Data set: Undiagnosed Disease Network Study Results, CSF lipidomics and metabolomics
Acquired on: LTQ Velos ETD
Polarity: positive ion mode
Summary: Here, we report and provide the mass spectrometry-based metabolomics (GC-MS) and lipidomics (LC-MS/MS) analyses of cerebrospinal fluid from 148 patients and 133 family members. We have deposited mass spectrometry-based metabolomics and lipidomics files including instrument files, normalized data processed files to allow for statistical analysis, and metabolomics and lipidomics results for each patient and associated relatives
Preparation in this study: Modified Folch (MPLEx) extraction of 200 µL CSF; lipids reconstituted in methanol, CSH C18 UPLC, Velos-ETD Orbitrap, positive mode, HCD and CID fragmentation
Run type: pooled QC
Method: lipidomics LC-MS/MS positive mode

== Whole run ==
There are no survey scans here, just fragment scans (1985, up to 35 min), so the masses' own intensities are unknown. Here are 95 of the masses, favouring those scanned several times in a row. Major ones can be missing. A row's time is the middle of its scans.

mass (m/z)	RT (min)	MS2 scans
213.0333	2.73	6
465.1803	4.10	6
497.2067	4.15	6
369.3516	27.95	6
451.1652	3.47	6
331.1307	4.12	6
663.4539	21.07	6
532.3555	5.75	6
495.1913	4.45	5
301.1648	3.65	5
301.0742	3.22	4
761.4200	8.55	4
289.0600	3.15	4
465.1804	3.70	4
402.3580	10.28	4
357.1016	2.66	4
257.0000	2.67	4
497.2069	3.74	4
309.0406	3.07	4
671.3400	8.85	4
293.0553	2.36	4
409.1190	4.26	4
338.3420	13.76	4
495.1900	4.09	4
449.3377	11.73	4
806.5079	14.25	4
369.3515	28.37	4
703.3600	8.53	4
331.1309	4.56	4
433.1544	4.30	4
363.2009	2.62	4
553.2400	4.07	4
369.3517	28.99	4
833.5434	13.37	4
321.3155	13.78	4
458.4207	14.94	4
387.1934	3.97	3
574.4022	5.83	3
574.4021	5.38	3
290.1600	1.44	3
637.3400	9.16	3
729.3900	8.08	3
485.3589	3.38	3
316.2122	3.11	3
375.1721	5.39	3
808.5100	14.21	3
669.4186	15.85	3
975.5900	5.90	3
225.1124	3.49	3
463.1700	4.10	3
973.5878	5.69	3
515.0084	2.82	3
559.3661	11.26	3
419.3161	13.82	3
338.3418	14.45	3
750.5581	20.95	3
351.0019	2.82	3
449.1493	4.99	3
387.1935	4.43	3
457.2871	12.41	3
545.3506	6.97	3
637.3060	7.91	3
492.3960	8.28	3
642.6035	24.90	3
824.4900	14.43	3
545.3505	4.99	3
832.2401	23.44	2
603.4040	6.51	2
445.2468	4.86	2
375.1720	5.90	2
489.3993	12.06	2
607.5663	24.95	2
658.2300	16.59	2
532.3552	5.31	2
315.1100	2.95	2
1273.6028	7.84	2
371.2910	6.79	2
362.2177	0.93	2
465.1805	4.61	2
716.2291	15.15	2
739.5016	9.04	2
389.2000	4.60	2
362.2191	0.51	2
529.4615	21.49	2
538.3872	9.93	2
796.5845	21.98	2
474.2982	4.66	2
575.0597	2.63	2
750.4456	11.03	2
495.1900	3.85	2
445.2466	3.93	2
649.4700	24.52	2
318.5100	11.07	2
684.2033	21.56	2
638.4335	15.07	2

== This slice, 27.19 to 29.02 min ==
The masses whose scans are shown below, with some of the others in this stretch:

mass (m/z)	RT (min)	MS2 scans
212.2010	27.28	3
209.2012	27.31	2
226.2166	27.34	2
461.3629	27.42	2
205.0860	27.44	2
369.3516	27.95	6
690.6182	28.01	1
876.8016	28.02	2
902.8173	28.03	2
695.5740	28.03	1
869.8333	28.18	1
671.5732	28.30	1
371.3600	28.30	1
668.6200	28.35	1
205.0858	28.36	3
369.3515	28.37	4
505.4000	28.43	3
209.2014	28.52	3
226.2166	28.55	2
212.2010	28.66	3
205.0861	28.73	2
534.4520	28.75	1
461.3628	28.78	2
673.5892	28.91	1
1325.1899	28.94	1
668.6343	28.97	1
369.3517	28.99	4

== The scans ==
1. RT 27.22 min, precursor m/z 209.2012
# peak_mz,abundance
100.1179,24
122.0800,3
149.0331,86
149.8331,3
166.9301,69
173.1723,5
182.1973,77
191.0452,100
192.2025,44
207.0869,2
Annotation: Composition C13H25N2+; not identified further. This scan alone may not settle the call.

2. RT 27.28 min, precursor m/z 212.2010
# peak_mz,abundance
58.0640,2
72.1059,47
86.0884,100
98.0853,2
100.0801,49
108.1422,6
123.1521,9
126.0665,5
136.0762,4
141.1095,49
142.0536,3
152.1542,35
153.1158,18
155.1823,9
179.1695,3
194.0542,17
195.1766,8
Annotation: Tentative composition C13H26NO+. This scan alone may not settle the call. Much of the strong signal is not assigned to this ion.

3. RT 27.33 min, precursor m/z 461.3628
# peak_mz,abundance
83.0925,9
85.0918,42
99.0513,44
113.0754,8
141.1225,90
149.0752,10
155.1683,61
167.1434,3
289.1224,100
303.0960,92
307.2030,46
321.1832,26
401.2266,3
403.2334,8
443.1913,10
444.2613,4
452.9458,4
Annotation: Composition C29H49O4+; not identified further. This scan alone may not settle the call. Much of the strong signal is not assigned to this ion.

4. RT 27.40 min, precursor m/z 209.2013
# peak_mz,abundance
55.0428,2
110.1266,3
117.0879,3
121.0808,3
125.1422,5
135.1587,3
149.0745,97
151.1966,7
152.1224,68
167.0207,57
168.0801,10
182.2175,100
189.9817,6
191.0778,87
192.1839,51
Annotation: Composition C13H25N2+; not identified further. This scan alone may not settle the call. Much of the strong signal is not assigned to this ion.

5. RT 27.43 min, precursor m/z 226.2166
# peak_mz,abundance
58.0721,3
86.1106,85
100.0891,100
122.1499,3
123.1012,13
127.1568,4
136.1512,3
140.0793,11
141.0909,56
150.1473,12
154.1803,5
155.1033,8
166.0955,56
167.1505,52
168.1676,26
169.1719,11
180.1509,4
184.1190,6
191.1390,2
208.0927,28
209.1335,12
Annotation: Tentative composition C14H28NO+.

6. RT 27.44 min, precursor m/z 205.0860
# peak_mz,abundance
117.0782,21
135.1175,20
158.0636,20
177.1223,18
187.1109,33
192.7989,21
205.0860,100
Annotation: Tentative composition C12H13O3+. This scan alone may not settle the call.

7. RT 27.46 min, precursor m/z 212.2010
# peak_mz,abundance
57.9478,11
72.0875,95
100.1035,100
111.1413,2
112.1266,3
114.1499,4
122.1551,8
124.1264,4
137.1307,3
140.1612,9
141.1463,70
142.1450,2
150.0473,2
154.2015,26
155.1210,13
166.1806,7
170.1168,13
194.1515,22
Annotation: Tentative composition C13H26NO+. Much of the strong signal is not assigned to this ion.

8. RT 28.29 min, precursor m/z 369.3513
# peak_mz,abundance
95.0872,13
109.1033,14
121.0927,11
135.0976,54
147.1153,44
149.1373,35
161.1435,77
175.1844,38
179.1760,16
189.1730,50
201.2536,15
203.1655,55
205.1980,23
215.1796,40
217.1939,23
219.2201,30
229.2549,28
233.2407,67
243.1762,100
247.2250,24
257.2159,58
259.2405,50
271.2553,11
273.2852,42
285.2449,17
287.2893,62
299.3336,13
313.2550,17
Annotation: Tentative composition C27H45+. This scan alone may not settle the call. Much of the strong signal is not assigned to this ion.

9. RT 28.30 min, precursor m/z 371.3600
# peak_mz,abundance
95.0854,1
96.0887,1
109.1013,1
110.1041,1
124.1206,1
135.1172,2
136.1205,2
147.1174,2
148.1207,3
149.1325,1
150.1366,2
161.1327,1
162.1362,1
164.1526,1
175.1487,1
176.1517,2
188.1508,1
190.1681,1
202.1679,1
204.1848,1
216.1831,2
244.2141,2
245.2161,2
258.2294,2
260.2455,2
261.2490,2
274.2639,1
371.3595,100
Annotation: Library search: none. No formula scored well. Low-mass fragments fit 161.1327 C12H17+, 149.1325 C11H17+, 147.1174 C11H15+, 135.1172 C10H15+, 109.1013 C8H13+, 95.0854 C7H11+.

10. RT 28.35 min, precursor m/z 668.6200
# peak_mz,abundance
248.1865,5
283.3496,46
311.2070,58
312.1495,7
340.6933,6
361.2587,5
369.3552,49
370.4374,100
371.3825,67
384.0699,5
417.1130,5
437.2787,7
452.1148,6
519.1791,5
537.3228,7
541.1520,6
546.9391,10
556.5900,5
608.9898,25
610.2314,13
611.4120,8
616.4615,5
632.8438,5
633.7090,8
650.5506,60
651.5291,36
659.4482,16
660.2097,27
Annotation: Tentative composition C41H82NO5+. This scan alone may not settle the call.

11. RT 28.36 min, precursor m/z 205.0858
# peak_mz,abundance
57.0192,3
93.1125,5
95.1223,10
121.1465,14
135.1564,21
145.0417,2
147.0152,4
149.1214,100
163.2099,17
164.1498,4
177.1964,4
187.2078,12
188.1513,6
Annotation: Composition C12H13O3+; not identified further. This scan alone may not settle the call. Much of the strong signal is not assigned to this ion.

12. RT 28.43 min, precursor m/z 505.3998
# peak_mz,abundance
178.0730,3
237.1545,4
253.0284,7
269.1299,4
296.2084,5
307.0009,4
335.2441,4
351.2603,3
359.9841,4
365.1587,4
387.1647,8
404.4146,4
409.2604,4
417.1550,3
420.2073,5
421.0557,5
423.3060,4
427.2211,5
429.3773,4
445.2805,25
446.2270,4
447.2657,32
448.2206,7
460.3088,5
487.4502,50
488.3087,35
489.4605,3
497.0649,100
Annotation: Tentative composition C30H53N2O4+. This scan alone may not settle the call. Much of the strong signal is not assigned to this ion.

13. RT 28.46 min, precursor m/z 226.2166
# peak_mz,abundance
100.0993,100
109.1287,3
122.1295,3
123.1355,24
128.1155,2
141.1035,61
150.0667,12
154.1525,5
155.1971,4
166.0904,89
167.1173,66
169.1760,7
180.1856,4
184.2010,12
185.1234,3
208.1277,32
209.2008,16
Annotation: Tentative composition C14H28NO+. This scan alone may not settle the call. Much of the strong signal is not assigned to this ion.

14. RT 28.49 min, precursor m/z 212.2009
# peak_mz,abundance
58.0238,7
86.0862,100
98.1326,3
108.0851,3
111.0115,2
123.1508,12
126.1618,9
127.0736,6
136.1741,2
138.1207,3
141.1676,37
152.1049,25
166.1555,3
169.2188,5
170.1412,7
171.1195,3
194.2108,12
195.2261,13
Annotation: Tentative composition C13H26NO+. Much of the strong signal is not assigned to this ion.

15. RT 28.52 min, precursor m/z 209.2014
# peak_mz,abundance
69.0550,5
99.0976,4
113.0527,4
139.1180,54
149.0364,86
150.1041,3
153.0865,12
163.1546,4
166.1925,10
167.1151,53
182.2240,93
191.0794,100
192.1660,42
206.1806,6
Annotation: Composition C13H25N2+; not identified further. This scan alone may not settle the call.

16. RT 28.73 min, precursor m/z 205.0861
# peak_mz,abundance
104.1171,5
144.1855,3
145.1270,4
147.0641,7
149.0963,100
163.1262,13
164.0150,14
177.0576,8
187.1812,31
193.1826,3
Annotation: Likely formula C12H12O3 ([M+H]+, ion C12H13O3+). This scan alone may not settle the call.
Fragment ions: 149.0963 C10H13O+ loss of C2O2

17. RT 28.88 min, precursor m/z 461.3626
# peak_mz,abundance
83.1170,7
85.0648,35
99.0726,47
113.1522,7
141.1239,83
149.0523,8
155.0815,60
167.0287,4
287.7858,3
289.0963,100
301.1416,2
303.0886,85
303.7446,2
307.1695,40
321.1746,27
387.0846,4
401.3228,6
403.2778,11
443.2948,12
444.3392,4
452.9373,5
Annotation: Tentative composition C29H49O4+. Another ion of the same compound would help confirm this. Much of the strong signal is not assigned to this ion.

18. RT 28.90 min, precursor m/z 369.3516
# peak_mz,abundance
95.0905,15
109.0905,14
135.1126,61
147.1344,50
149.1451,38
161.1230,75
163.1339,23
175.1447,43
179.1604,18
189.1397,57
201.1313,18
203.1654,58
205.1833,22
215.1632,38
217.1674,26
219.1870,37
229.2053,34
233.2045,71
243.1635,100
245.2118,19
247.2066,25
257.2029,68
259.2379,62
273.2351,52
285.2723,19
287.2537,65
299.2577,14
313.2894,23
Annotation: Tentative composition C27H45+. This scan alone may not settle the call. Much of the strong signal is not assigned to this ion.

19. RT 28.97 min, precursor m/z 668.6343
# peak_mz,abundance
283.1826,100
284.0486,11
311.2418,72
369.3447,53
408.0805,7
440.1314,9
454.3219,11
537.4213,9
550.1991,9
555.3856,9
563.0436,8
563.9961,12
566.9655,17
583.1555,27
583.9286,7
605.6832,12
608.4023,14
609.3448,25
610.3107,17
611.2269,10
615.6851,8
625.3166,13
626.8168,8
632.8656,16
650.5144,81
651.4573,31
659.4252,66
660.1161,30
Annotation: Tentative composition C45H82NO2+.

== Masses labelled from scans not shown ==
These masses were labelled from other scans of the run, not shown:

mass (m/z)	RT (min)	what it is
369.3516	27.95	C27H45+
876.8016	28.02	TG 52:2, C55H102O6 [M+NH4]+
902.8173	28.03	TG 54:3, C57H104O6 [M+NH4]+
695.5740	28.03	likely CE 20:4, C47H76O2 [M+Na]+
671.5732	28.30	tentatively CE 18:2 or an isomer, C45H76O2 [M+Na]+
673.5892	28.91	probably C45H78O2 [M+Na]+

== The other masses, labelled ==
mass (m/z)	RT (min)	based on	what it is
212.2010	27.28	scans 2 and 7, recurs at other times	tentatively C13H26NO+ (the spectrum may be mixed) (perhaps background, or a peak's tail)
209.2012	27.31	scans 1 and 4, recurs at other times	probably C13H25N2+ (perhaps background, or a peak's tail)
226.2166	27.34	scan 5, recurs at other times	tentatively C14H28NO+ (perhaps background, or a peak's tail)
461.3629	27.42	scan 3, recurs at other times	probably C29H49O4+ (the spectrum may be mixed) (perhaps background, or a peak's tail)
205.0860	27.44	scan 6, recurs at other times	tentatively C12H13O3+ (perhaps background, or a peak's tail)
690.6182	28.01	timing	probably [M+NH4]+ of the molecule that gives 695.5740 (likely CE 20:4)
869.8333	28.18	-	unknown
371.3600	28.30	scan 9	unknown
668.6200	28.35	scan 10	tentatively C41H82NO5+
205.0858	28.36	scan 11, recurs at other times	probably C12H13O3+ (the spectrum may be mixed) (perhaps background, or a peak's tail)
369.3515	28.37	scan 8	tentatively C27H45+ (the spectrum may be mixed)
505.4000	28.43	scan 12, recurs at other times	tentatively C30H53N2O4+ (the spectrum may be mixed) (perhaps background, or a peak's tail)
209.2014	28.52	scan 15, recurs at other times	probably C13H25N2+ (perhaps background, or a peak's tail)
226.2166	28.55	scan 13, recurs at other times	tentatively C14H28NO+ (the spectrum may be mixed) (perhaps background, or a peak's tail)
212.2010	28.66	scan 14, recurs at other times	tentatively C13H26NO+ (the spectrum may be mixed) (perhaps background, or a peak's tail)
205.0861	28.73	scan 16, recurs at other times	probably C12H12O3 [M+H]+ (perhaps background, or a peak's tail)
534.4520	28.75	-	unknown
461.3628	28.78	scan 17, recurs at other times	tentatively C29H49O4+ (the spectrum may be mixed) (perhaps background, or a peak's tail)
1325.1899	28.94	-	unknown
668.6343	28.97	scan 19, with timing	probably [M+NH4]+ of the molecule that gives 673.5892 (C45H78O2)
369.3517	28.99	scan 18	tentatively C27H45+ (the spectrum may be mixed)

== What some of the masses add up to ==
- At 28.03 min, 2 masses probably come from one molecule, likely CE 20:4 (C47H76O2): 695.5740 [M+Na]+ and 690.6182 [M+NH4]+.
- At 28.91 min, 2 masses probably come from one molecule, C45H78O2: 673.5892 [M+Na]+ and 668.6343 [M+NH4]+.